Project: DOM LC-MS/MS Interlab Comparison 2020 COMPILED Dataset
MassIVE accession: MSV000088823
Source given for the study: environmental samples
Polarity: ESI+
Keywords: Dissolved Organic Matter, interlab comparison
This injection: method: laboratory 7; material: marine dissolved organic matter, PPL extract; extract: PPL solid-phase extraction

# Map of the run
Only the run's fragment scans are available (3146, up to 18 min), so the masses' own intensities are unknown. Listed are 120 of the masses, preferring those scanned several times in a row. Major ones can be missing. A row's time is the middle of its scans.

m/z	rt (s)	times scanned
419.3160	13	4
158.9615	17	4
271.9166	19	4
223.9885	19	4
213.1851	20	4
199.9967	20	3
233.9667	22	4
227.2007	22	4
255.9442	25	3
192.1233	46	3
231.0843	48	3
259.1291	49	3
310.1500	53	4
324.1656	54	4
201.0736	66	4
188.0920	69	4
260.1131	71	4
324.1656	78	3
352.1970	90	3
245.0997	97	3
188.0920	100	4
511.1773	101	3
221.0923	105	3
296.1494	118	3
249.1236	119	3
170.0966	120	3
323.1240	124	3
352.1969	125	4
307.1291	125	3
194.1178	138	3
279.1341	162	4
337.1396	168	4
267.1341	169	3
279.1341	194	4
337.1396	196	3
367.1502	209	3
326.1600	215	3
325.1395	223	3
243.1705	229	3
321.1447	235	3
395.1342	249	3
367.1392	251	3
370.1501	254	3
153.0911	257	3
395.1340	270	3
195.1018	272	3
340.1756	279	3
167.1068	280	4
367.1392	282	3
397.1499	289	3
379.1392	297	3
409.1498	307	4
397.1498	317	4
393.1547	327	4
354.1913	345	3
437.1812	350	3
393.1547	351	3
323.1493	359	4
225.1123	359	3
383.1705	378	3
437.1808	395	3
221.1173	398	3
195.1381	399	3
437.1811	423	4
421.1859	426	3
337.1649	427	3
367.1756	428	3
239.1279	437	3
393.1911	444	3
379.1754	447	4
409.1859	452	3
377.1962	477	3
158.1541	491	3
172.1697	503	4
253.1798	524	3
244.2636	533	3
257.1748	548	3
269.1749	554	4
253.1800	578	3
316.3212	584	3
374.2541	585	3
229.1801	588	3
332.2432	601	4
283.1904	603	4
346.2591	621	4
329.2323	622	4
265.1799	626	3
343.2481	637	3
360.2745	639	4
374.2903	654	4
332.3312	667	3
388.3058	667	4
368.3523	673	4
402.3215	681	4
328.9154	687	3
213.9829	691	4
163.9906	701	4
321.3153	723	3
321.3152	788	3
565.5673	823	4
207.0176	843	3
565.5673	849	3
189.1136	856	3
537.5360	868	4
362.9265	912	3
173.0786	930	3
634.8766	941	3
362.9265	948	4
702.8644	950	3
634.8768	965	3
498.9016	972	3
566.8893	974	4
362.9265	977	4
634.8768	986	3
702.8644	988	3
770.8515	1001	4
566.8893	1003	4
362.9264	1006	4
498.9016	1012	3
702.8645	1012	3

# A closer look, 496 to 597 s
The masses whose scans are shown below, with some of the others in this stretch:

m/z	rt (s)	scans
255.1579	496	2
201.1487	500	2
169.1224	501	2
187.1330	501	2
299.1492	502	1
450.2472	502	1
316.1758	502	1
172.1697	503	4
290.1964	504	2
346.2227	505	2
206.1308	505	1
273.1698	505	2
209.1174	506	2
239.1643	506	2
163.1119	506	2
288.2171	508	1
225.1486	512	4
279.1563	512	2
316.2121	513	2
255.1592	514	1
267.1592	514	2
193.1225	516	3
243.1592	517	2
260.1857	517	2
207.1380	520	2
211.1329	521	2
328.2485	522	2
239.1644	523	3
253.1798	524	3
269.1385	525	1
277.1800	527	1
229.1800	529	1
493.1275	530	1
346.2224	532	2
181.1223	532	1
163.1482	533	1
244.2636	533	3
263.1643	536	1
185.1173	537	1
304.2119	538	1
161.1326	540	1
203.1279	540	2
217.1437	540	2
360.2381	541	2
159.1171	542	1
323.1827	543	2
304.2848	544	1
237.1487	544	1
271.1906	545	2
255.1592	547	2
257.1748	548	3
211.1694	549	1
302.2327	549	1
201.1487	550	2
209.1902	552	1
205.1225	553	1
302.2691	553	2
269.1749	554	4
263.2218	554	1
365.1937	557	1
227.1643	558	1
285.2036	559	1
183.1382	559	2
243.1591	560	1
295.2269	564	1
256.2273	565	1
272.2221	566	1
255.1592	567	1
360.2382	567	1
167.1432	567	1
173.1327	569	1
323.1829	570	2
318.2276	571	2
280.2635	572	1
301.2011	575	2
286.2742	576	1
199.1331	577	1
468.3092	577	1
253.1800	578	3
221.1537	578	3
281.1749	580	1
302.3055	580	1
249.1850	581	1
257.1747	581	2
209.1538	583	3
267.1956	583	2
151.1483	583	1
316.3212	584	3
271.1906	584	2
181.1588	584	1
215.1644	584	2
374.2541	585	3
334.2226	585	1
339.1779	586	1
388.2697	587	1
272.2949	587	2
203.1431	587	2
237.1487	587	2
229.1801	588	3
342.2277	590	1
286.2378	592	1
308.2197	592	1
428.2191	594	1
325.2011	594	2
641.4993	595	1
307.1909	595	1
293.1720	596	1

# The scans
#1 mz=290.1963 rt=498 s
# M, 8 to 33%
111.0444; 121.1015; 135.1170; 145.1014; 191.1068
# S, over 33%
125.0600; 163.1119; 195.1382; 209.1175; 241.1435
C14H28NO5+; most likely C14H24O5 as [M+NH4]+. No structure assigned.
Ranked candidates for C14H24O5 [M+NH4]+:
- 10% dimethyl 6-oxododecanedioate, COC(=O)CCCCCC(=O)CCCCC(=O)OC
- 90% none of these
Annotated peaks:
- 111.0444: C6H7O2+
- 121.1015: C9H13+
- 125.0600: C7H9O2+
- 135.1170: C10H15+
- 145.1014: C11H13+
- 163.1119: C11H15O+
- 191.1068: C12H15O2+
- 195.1382: C12H19O2+
- 209.1175: C12H17O3+
- 241.1435: C13H21O4+

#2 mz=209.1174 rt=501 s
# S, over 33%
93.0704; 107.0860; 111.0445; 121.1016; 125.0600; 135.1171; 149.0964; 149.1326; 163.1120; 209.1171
The ion is C12H17O3+.
Annotated peaks:
- 93.0704: C7H9+
- 107.0860: C8H11+
- 111.0445: C6H7O2+ (loss of C6H10O)
- 121.1016: C9H13+ (loss of C3H4O3)
- 125.0600: C7H9O2+ (loss of C5H8O)
- 135.1171: C10H15+ (loss of C2H2O3)
- 149.0964: C10H13O+ (loss of C2H4O2)
- 163.1120: C11H15O+ (loss of CH2O2)
- 209.1171: C12H17O3+ (precursor)

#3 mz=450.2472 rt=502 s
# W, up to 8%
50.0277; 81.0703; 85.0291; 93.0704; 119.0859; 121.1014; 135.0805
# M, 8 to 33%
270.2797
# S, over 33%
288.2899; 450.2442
Fragments with one fitting formula: 135.0805 C9H11O+, 121.1014 C9H13+, 119.0859 C9H11+, 93.0704 C7H9+, 85.0291 C4H5O2+, 81.0703 C6H9+.

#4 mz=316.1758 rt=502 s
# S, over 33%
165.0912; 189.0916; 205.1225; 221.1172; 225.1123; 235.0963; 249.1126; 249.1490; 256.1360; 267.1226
C15H26NO6+; most likely C15H22O6 as [M+NH4]+. No structure assigned.
Annotated peaks:
- 165.0912: C10H13O2+
- 189.0916: C12H13O2+
- 205.1225: C13H17O2+
- 221.1172: C13H17O3+
- 225.1123: C12H17O4+ (loss of C3H9NO2)
- 249.1126: C14H17O4+

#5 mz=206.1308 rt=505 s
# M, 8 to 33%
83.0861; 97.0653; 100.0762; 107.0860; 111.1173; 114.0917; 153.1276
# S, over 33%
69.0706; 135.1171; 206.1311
Fragments with one fitting formula: 153.1276 C10H17O+, 135.1171 C10H15+, 114.0917 C6H12NO+, 111.1173 C8H15+, 107.0860 C8H11+, 100.0762 C5H10NO+, 97.0653 C6H9O+, 83.0861 C6H11+, 69.0706 C5H9+.

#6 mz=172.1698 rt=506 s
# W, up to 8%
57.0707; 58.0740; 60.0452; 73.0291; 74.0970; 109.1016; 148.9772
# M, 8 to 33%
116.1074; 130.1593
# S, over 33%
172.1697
C10H22NO+; most likely C10H21NO as [M+H]+. No structure assigned. Class: Carboxylic acids and derivatives.
Ranked candidates for C10H21NO [M+H]+:
- 38% N,N-Dibutylacetamide, CCCCN(CCCC)C(C)=O
- 62% none of these
Annotated peaks:
- 57.0707: C4H9+
- 60.0452: C2H6NO+
- 74.0970: C4H12N+ (loss of C6H10O)
- 109.1016: C8H13+
- 116.1074: C6H14NO+ (loss of C4H8)
- 130.1593: C8H20N+ (loss of C2H2O)
- 172.1697: C10H22NO+ (precursor)

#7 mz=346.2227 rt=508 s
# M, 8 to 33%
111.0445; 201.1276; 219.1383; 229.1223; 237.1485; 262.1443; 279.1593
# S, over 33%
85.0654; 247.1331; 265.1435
C17H32NO6+; most likely C17H28O6 as [M+NH4]+. No structure assigned.
Annotated peaks:
- 85.0654: C5H9O+
- 111.0445: C6H7O2+
- 201.1276: C14H17O+
- 219.1383: C14H19O2+
- 229.1223: C15H17O2+
- 237.1485: C14H21O3+
- 247.1331: C15H19O3+
- 262.1443: C15H20NO3+
- 265.1435: C15H21O4+
- 279.1593: C16H23O4+

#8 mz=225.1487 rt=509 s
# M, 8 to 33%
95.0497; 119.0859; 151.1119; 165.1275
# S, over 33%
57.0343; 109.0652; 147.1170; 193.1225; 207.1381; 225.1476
[M+H]+ of C13H20O3. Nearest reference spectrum Methyl jasmonate, C(=O)(CC1CCC(=O)C1CC=CCC)OC; the fit is partial, so an isomer is as likely.
Annotated peaks:
- 57.0343: C3H5O+
- 95.0497: C6H7O+
- 109.0652: C7H9O+
- 119.0859: C9H11+
- 147.1170: C11H15+ (loss of C2H6O3)
- 151.1119: C10H15O+ (loss of C3H6O2)
- 165.1275: C11H17O+ (loss of C2H4O2)
- 193.1225: C12H17O2+ (loss of CH4O)
- 207.1381: C13H19O2+ (loss of H2O)
- 225.1476: C13H21O3+ (precursor)

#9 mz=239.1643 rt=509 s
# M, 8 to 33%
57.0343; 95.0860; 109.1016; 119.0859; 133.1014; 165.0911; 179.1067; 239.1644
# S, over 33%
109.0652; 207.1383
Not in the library, but it fragments like Methyl jasmonate (CCC=CCC1C(=O)CCC1CC(=O)OC) offset by +14.0157 = +CH2. That gives C14H22O3 ([M+H]+). The link is tentative.
Annotated peaks:
- 57.0343: C3H5O+
- 95.0860: C7H11+
- 109.0652: C7H9O+
- 109.1016: C8H13+
- 119.0859: C9H11+
- 133.1014: C10H13+
- 165.0911: C10H13O2+ (loss of C4H10O)
- 179.1067: C11H15O2+ (loss of C3H8O)
- 207.1383: C13H19O2+ (loss of CH4O)
- 239.1644: C14H23O3+ (precursor)

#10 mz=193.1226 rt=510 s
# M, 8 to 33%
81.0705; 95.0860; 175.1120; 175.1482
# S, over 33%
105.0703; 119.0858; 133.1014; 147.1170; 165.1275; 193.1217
The ion is C12H17O2+.
Annotated peaks:
- 81.0705: C6H9+
- 95.0860: C7H11+ (loss of C5H6O2)
- 105.0703: C8H9+ (loss of C4H8O2)
- 119.0858: C9H11+ (loss of C3H6O2)
- 133.1014: C10H13+ (loss of C2H4O2)
- 147.1170: C11H15+ (loss of CH2O2)
- 165.1275: C11H17O+ (loss of CO)
- 175.1120: C12H15O+ (loss of H2O)
- 193.1217: C12H17O2+ (precursor)

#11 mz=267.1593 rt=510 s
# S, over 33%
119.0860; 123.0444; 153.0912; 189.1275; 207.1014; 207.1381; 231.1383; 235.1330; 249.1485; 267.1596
The ion is C15H23O4+.
Annotated peaks:
- 119.0860: C9H11+
- 123.0444: C7H7O2+
- 153.0912: C9H13O2+
- 189.1275: C13H17O+ (loss of C2H6O3)
- 207.1014: C12H15O3+ (loss of C3H8O)
- 207.1381: C13H19O2+ (loss of C2H4O2)
- 231.1383: C15H19O2+ (loss of 2 H2O)
- 235.1330: C14H19O3+ (loss of CH4O)
- 249.1485: C15H21O3+ (loss of H2O)
- 267.1596: C15H23O4+ (precursor)

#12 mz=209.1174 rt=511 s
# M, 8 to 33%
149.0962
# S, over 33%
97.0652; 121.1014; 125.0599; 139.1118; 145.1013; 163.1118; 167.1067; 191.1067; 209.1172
The ion is C12H17O3+.
Annotated peaks:
- 97.0652: C6H9O+
- 121.1014: C9H13+ (loss of C3H4O3)
- 125.0599: C7H9O2+ (loss of C5H8O)
- 139.1118: C9H15O+ (loss of C3H2O2)
- 145.1013: C11H13+ (loss of CH2O2 + H2O)
- 149.0962: C10H13O+ (loss of C2H4O2)
- 163.1118: C11H15O+ (loss of CH2O2)
- 167.1067: C10H15O2+ (loss of C2H2O)
- 191.1067: C12H15O2+ (loss of H2O)
- 209.1172: C12H17O3+ (precursor)

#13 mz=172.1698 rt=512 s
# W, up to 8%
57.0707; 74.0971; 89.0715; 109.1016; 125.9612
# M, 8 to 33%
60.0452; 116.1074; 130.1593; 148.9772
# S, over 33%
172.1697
C10H22NO+; most likely C10H21NO as [M+H]+. No structure assigned.
Annotated peaks:
- 57.0707: C4H9+
- 60.0452: C2H6NO+
- 74.0971: C4H12N+ (loss of C6H10O)
- 109.1016: C8H13+
- 116.1074: C6H14NO+ (loss of C4H8)
- 130.1593: C8H20N+ (loss of C2H2O)
- 172.1697: C10H22NO+ (precursor)

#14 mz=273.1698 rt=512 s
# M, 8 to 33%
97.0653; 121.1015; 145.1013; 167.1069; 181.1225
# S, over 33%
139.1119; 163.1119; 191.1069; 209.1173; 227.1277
This mass peaks at the same time as that of scan 1, and together they fit one molecule, C14H24O5, as [M+NH4]+ there and [M+H]+ here. The ion is then C14H25O5+.
Annotated peaks:
- 97.0653: C6H9O+
- 121.1015: C9H13+
- 139.1119: C9H15O+
- 145.1013: C11H13+
- 163.1119: C11H15O+
- 167.1069: C10H15O2+
- 181.1225: C11H17O2+ (loss of C3H8O3)
- 191.1069: C12H15O2+
- 209.1173: C12H17O3+
- 227.1277: C12H19O4+ (loss of C2H6O)

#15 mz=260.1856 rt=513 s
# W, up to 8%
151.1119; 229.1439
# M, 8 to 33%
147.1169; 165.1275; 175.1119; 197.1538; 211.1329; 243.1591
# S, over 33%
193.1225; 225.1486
The ion is C13H26NO4+.
Annotated peaks:
- 147.1169: C11H15+
- 151.1119: C10H15O+
- 165.1275: C11H17O+
- 175.1119: C12H15O+
- 193.1225: C12H17O2+
- 197.1538: C12H21O2+ (loss of CH5NO2)
- 211.1329: C12H19O3+
- 225.1486: C13H21O3+ (loss of H2O + NH3)
- 229.1439: C12H21O4+ (loss of CH5N)
- 243.1591: C13H23O4+ (loss of NH3)

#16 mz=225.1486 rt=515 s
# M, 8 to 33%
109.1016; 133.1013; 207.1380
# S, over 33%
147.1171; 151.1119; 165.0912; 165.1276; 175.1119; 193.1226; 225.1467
Level 3: C13H20O3 | [M+H]+ | Methyl jasmonate or isomer | CCC=CCC1C(=O)CCC1CC(=O)OC.
Annotated peaks:
- 109.1016: C8H13+
- 133.1013: C10H13+ (loss of C3H8O3)
- 147.1171: C11H15+ (loss of C2H6O3)
- 151.1119: C10H15O+ (loss of C3H6O2)
- 165.0912: C10H13O2+ (loss of C3H8O)
- 165.1276: C11H17O+ (loss of C2H4O2)
- 175.1119: C12H15O+
- 193.1226: C12H17O2+ (loss of CH4O)
- 207.1380: C13H19O2+ (loss of H2O)
- 225.1467: C13H21O3+ (precursor)

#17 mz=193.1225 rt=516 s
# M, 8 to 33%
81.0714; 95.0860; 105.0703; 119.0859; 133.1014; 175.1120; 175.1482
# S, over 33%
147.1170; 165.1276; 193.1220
The ion is C12H17O2+.
Annotated peaks:
- 95.0860: C7H11+ (loss of C5H6O2)
- 105.0703: C8H9+ (loss of C4H8O2)
- 119.0859: C9H11+ (loss of C3H6O2)
- 133.1014: C10H13+ (loss of C2H4O2)
- 147.1170: C11H15+ (loss of CH2O2)
- 165.1276: C11H17O+ (loss of CO)
- 175.1120: C12H15O+ (loss of H2O)
- 193.1220: C12H17O2+ (precursor)

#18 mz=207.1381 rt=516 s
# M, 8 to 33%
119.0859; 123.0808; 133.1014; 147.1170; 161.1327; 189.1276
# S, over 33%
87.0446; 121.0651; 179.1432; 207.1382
The ion is C13H19O2+.
Annotated peaks:
- 87.0446: C4H7O2+
- 119.0859: C9H11+ (loss of C4H8O2)
- 121.0651: C8H9O+ (loss of C5H10O)
- 123.0808: C8H11O+ (loss of C5H8O)
- 133.1014: C10H13+ (loss of C3H6O2)
- 147.1170: C11H15+ (loss of C2H4O2)
- 161.1327: C12H17+ (loss of CH2O2)
- 179.1432: C12H19O+ (loss of CO)
- 189.1276: C13H17O+ (loss of H2O)
- 207.1382: C13H19O2+ (precursor)

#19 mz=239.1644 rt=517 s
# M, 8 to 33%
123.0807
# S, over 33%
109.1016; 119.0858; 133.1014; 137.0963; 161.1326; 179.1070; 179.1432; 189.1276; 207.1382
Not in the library, but it fragments like Methyl jasmonate (CCC=CCC1C(=O)CCC1CC(=O)OC) offset by +14.0157 = +CH2. So [M+H]+ of C14H22O3. Treat the relationship as a lead only.
Annotated peaks:
- 109.1016: C8H13+
- 119.0858: C9H11+
- 123.0807: C8H11O+
- 133.1014: C10H13+
- 137.0963: C9H13O+
- 161.1326: C12H17+ (loss of C2H6O3)
- 179.1070: C11H15O2+ (loss of C3H8O)
- 179.1432: C12H19O+ (loss of C2H4O2)
- 189.1276: C13H17O+
- 207.1382: C13H19O2+ (loss of CH4O)

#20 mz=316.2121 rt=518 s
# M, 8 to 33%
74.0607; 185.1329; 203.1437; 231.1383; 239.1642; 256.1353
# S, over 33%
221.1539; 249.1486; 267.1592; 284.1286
C16H30NO5+; most likely C16H26O5 as [M+NH4]+. No structure assigned.
Annotated peaks:
- 185.1329: C14H17+
- 203.1437: C14H19O+
- 221.1539: C14H21O2+
- 231.1383: C15H19O2+
- 239.1642: C14H23O3+ (loss of C2H7NO2)
- 249.1486: C15H21O3+
- 267.1592: C15H23O4+

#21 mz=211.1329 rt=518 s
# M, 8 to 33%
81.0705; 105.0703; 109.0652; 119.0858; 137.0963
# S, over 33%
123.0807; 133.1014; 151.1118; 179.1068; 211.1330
The ion is C12H19O3+.
Annotated peaks:
- 81.0705: C6H9+
- 105.0703: C8H9+
- 109.0652: C7H9O+
- 119.0858: C9H11+ (loss of C3H8O3)
- 123.0807: C8H11O+ (loss of C4H8O2)
- 133.1014: C10H13+ (loss of C2H6O3)
- 137.0963: C9H13O+ (loss of C3H6O2)
- 151.1118: C10H15O+ (loss of C2H4O2)
- 179.1068: C11H15O2+ (loss of CH4O)
- 211.1330: C12H19O3+ (precursor)

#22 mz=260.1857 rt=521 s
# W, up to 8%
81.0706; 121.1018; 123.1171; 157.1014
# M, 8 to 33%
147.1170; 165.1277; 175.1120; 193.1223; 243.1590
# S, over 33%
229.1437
The ion is C13H26NO4+.
Annotated peaks:
- 123.1171: C9H15+
- 147.1170: C11H15+
- 157.1014: C12H13+
- 165.1277: C11H17O+
- 175.1120: C12H15O+
- 193.1223: C12H17O2+
- 229.1437: C12H21O4+ (loss of CH5N)
- 243.1590: C13H23O4+ (loss of NH3)

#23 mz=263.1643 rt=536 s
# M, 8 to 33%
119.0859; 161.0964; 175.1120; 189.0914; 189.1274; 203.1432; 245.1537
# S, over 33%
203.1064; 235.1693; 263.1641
The ion is C16H23O3+.
Annotated peaks:
- 119.0859: C9H11+
- 161.0964: C11H13O+
- 175.1120: C12H15O+ (loss of C4H8O2)
- 189.0914: C12H13O2+ (loss of C4H10O)
- 189.1274: C13H17O+ (loss of C3H6O2)
- 203.1432: C14H19O+ (loss of C2H4O2)
- 235.1693: C15H23O2+ (loss of CO)
- 245.1537: C16H21O2+ (loss of H2O)
- 263.1641: C16H23O3+ (precursor)

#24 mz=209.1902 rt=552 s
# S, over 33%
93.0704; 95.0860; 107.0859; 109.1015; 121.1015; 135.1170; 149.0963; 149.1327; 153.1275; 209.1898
C14H25O+; most likely C14H24O as [M+H]+. No structure assigned.
Annotated peaks:
- 93.0704: C7H9+
- 95.0860: C7H11+
- 107.0859: C8H11+
- 109.1015: C8H13+
- 121.1015: C9H13+ (loss of C5H12O)
- 135.1170: C10H15+ (loss of C4H10O)
- 149.1327: C11H17+ (loss of C3H8O)
- 153.1275: C10H17O+ (loss of C4H8)
- 209.1898: C14H25O+ (precursor)

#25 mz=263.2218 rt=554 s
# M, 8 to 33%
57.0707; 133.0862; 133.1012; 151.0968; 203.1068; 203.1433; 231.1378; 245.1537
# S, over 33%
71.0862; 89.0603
[M+H]+ of C14H30O4; a weak lead is 2-[2-(2-octoxyethoxy)ethoxy]ethanol, CCCCCCCCOCCOCCOCCO or something close to it. Class: Organooxygen compounds.
Ranked candidates for C14H30O4 [M+H]+:
- 37% 2-[2-(2-octoxyethoxy)ethoxy]ethanol, CCCCCCCCOCCOCCOCCO
- 63% none of these
Annotated peaks:
- 57.0707: C4H9+
- 71.0862: C5H11+
- 133.1012: C10H13+
- 151.0968: C6H15O4+

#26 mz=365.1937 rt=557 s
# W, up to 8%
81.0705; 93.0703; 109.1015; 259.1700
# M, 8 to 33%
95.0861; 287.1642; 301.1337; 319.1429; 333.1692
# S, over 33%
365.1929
Tentative composition C18H30NaO6+.
Annotated peaks:
- 81.0705: C6H9+
- 93.0703: C7H9+
- 95.0861: C7H11+
- 109.1015: C8H13+
- 259.1700: C17H23O2+
- 287.1642: C18H23O3+
- 333.1692: C17H26NaO5+ (loss of CH4O)
- 365.1929: C18H30NaO6+ (precursor)

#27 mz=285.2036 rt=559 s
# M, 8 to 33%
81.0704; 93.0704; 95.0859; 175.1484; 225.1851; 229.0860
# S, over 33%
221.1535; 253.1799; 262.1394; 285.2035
Comes out with scan 25, and together they fit one molecule, C14H30O4, as [M+H]+ there and [M+Na]+ here. Without that clue: Fragments with one fitting formula: 81.0704 C6H9+.

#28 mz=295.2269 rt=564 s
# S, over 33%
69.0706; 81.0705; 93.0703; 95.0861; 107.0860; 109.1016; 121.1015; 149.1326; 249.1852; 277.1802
C18H31O3+; most likely C18H30O3 as [M+H]+. No structure assigned.
Annotated peaks:
- 69.0706: C5H9+
- 81.0705: C6H9+
- 93.0703: C7H9+
- 95.0861: C7H11+
- 107.0860: C8H11+
- 109.1016: C8H13+
- 121.1015: C9H13+
- 149.1326: C11H17+
- 249.1852: C16H25O2+ (loss of C2H6O)

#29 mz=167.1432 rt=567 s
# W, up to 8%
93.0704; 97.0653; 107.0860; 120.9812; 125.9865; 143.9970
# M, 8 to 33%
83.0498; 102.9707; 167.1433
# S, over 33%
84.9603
The ion is C11H19O+. Some main peaks are unassigned, so the spectrum may be mixed.

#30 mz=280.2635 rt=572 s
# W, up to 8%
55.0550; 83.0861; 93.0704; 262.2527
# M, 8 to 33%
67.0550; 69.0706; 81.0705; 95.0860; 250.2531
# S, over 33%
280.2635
A weak lead: SPB 18:2;O2, C18H35NO2, [M+H-H2O]+.
Annotated peaks:
- 55.0550: C4H7+
- 67.0550: C5H7+
- 69.0706: C5H9+
- 81.0705: C6H9+
- 83.0861: C6H11+
- 93.0704: C7H9+
- 95.0860: C7H11+
- 250.2531: C17H32N+ (loss of CH2O)
- 280.2635: C18H34NO+ (precursor)

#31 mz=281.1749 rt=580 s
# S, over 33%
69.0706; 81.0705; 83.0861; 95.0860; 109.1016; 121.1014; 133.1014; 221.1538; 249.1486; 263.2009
C16H25O4+; most likely C16H24O4 as [M+H]+. No structure assigned.
Annotated peaks:
- 69.0706: C5H9+
- 81.0705: C6H9+
- 83.0861: C6H11+
- 95.0860: C7H11+
- 109.1016: C8H13+
- 121.1014: C9H13+
- 133.1014: C10H13+
- 221.1538: C14H21O2+ (loss of C2H4O2)
- 249.1486: C15H21O3+ (loss of CH4O)

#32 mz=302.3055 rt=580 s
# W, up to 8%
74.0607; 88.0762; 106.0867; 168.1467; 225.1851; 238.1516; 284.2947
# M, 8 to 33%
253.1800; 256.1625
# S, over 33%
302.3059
The ion is C18H40NO2+.

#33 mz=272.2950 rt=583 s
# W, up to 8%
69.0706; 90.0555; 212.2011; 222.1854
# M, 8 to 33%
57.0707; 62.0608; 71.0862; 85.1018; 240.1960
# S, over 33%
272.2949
C17H38NO+; most likely C17H37NO as [M+H]+. No structure assigned.
Annotated peaks:
- 57.0707: C4H9+
- 62.0608: C2H8NO+
- 69.0706: C5H9+
- 71.0862: C5H11+
- 85.1018: C6H13+
- 272.2949: C17H38NO+ (precursor)

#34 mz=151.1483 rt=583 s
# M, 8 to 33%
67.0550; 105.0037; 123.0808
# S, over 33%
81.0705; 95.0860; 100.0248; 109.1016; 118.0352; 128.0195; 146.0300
The ion is C11H19+.

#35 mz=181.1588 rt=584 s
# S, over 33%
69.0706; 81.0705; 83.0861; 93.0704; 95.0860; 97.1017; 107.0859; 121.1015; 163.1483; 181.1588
The ion is C12H21O+.
Annotated peaks:
- 69.0706: C5H9+
- 81.0705: C6H9+
- 83.0861: C6H11+ (loss of C6H10O)
- 93.0704: C7H9+ (loss of C5H12O)
- 95.0860: C7H11+ (loss of C5H10O)
- 97.1017: C7H13+ (loss of C5H8O)
- 107.0859: C8H11+ (loss of C4H10O)
- 121.1015: C9H13+ (loss of C3H8O)
- 163.1483: C12H19+ (loss of H2O)
- 181.1588: C12H21O+ (precursor)

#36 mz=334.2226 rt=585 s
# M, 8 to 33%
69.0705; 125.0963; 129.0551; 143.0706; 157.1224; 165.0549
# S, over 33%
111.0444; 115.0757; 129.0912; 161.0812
C16H32NO6+; most likely C16H28O6 as [M+NH4]+. No structure assigned.
Annotated peaks:
- 69.0705: C5H9+
- 111.0444: C6H7O2+
- 115.0757: C6H11O2+
- 125.0963: C8H13O+
- 129.0551: C6H9O3+
- 129.0912: C7H13O2+
- 143.0706: C7H11O3+
- 157.1224: C9H17O2+
- 161.0812: C7H13O4+
- 165.0549: C9H9O3+

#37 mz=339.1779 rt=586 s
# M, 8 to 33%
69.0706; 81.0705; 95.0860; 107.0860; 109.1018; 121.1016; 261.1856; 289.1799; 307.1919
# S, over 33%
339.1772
Elutes with scan 36, and together they fit one molecule, C16H28O6, as [M+NH4]+ there and [M+Na]+ here. The ion is then C16H28NaO6+.
Annotated peaks:
- 69.0706: C5H9+
- 81.0705: C6H9+
- 95.0860: C7H11+
- 107.0860: C8H11+
- 109.1018: C8H13+
- 121.1016: C9H13+
- 339.1772: C16H28NaO6+ (precursor)

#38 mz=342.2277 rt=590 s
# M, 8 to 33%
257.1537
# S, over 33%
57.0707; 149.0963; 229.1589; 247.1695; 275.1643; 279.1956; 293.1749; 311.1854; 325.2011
C18H32NO5+; most likely C18H28O5 as [M+NH4]+. No structure assigned.
Annotated peaks:
- 57.0707: C4H9+
- 149.0963: C10H13O+
- 229.1589: C16H21O+
- 247.1695: C16H23O2+
- 257.1537: C17H21O2+
- 275.1643: C17H23O3+
- 279.1956: C17H27O3+ (loss of CH5NO2)
- 293.1749: C17H25O4+

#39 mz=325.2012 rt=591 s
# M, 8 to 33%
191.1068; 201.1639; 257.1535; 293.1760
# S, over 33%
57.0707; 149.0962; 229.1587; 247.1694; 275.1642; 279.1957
Comes out with scan 38, and the two masses fit one molecule, C18H28O5, as [M+NH4]+ there and [M+H]+ here. So this ion is probably C18H29O5+.
Annotated peaks:
- 57.0707: C4H9+
- 149.0962: C10H13O+
- 191.1068: C12H15O2+
- 201.1639: C15H21+
- 229.1587: C16H21O+
- 247.1694: C16H23O2+ (loss of C2H6O3)
- 275.1642: C17H23O3+
- 279.1957: C17H27O3+ (loss of CH2O2)
- 293.1760: C17H25O4+ (loss of CH4O)

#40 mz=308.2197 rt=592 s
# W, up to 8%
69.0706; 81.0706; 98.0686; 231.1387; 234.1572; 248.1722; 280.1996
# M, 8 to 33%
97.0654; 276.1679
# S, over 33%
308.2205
The ion is C16H31NNaO3+. This ion alone may not settle the call.

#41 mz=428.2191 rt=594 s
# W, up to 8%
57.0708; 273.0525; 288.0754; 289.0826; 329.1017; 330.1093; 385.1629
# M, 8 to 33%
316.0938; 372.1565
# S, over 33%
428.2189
Formula candidates: C23H30N3O5+, score 0.09. Neutral losses: C4H8 to 372.1565.

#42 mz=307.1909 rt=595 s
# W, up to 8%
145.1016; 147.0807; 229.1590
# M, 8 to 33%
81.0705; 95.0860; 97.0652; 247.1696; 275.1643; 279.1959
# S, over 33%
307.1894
Neutral losses: CO to 279.1959, CH4O to 275.1643, C2H4O2 to 247.1696. Fragments with one fitting formula: 147.0807 C10H11O+, 145.1016 C11H13+, 97.0652 C6H9O+, 95.0860 C7H11+, 81.0705 C6H9+.

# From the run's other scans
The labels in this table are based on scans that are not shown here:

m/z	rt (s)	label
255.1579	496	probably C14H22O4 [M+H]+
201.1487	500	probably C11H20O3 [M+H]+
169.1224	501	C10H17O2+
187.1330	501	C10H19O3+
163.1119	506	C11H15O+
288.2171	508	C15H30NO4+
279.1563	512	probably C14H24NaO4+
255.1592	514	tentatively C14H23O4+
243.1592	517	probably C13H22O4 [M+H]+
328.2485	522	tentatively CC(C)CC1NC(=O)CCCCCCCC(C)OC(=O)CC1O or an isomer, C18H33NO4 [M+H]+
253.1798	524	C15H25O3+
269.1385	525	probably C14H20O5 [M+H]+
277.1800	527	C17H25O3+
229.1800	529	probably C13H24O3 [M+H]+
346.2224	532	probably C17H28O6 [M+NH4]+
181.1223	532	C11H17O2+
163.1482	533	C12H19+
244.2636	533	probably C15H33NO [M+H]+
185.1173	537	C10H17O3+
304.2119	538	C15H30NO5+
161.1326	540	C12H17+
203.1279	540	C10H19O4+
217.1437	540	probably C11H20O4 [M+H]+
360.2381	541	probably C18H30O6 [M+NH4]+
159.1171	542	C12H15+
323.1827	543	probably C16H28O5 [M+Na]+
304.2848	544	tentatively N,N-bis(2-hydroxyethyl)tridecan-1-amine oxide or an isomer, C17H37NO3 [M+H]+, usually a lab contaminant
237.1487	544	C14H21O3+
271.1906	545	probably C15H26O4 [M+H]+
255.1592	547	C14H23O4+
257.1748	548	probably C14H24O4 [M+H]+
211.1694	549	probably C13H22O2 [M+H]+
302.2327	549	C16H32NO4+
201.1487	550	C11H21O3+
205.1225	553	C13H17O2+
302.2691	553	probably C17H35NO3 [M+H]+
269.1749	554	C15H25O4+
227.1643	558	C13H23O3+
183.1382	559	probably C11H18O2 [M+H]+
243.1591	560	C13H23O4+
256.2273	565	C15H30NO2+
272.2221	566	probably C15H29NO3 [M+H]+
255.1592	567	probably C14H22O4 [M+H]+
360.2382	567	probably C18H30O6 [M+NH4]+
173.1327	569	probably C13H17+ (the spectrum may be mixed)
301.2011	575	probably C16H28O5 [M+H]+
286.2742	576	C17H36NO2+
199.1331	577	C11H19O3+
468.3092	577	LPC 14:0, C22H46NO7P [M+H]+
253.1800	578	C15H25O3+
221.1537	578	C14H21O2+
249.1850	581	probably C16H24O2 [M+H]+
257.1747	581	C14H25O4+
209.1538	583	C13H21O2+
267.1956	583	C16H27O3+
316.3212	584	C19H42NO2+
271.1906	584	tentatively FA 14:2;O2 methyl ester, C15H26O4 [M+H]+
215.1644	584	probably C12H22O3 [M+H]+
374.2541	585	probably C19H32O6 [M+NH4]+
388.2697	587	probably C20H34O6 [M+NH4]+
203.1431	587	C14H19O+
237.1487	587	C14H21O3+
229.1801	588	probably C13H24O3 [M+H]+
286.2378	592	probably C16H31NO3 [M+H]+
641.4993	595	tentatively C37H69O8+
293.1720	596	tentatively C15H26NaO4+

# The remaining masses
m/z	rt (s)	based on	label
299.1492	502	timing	probably [M+H]+ of the molecule that gives 316.1758 (C15H22O6)
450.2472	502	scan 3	unlabelled
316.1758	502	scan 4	probably C15H22O6 [M+NH4]+
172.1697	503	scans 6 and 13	probably C10H21NO [M+H]+
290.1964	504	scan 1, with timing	probably [M+NH4]+ of the molecule that gives 273.1698 (C14H24O5)
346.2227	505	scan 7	probably C17H28O6 [M+NH4]+
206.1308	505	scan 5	unlabelled
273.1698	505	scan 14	probably C14H24O5 [M+H]+
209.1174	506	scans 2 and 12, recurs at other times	C12H17O3+ (perhaps background, or a peak's tail)
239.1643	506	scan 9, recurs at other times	probably C14H22O3 [M+H]+ (perhaps background, or a peak's tail)
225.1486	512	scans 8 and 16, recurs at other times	tentatively Methyl jasmonate or an isomer, C13H20O3 [M+H]+ (perhaps background, or a peak's tail)
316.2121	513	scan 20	probably C16H26O5 [M+NH4]+
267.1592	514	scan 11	C15H23O4+
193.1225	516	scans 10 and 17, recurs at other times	C12H17O2+ (perhaps background, or a peak's tail)
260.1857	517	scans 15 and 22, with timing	probably [M+NH4]+ of the molecule that gives 243.1592 (C13H22O4)
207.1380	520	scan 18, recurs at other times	C13H19O2+ (perhaps background, or a peak's tail)
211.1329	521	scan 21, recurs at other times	C12H19O3+ (perhaps background, or a peak's tail)
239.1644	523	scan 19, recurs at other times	probably C14H22O3 [M+H]+ (perhaps background, or a peak's tail)
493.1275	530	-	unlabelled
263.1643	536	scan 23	C16H23O3+
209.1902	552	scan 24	probably C14H24O [M+H]+
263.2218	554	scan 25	tentatively 2-[2-(2-octoxyethoxy)ethoxy]ethanol or an isomer, C14H30O4 [M+H]+, usually a lab contaminant
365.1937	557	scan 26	tentatively C18H30NaO6+
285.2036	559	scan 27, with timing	probably [M+Na]+ of the molecule that gives 263.2218 (tentatively 2-[2-(2-octoxyethoxy)ethoxy]ethanol or an isomer), usually a lab contaminant
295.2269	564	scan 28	probably C18H30O3 [M+H]+
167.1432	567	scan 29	probably C11H19O+ (the spectrum may be mixed)
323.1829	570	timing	probably [M+Na]+ of the molecule that gives 301.2011 (C16H28O5)
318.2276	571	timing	probably [M+NH4]+ of the molecule that gives 301.2011 (C16H28O5)
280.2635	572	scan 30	tentatively SPB 18:2;O2, C18H35NO2 [M+H-H2O]+
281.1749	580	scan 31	probably C16H24O4 [M+H]+
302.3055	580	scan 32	probably C18H40NO2+
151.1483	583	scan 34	probably C11H19+
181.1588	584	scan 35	C12H21O+
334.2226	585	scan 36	probably C16H28O6 [M+NH4]+
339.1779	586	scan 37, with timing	probably [M+Na]+ of the molecule that gives 334.2226 (C16H28O6)
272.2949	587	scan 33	probably C17H37NO [M+H]+
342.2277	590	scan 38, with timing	probably [M+NH4]+ of the molecule that gives 325.2011 (C18H28O5)
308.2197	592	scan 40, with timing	probably [M+Na]+ of the molecule that gives 286.2378 (C16H31NO3)
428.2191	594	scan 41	unlabelled
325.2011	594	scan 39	probably C18H28O5 [M+H]+
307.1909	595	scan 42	unlabelled

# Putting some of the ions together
- At 502 s, 2 masses probably come from one molecule, C15H22O6: 316.1758 [M+NH4]+ and 299.1492 [M+H]+.
- At 505 s, 2 masses probably come from one molecule, C14H24O5: 273.1698 [M+H]+ and 290.1964 [M+NH4]+.
- At 517 s, 2 masses probably come from one molecule, C13H22O4: 243.1592 [M+H]+ and 260.1857 [M+NH4]+.
- At 554 s, 2 masses probably come from one molecule, tentatively 2-[2-(2-octoxyethoxy)ethoxy]ethanol or an isomer (C14H30O4), usually a lab contaminant: 263.2218 [M+H]+ and 285.2036 [M+Na]+.
- At 575 s, 3 masses probably come from one molecule, C16H28O5: 301.2011 [M+H]+, 323.1829 [M+Na]+ and 318.2276 [M+NH4]+.
- At 585 s, 2 masses probably come from one molecule, C16H28O6: 334.2226 [M+NH4]+ and 339.1779 [M+Na]+.
- At 592 s, 2 masses probably come from one molecule, C16H31NO3: 286.2378 [M+H]+ and 308.2197 [M+Na]+.
- At 594 s, 2 masses probably come from one molecule, C18H28O5: 325.2011 [M+H]+ and 342.2277 [M+NH4]+.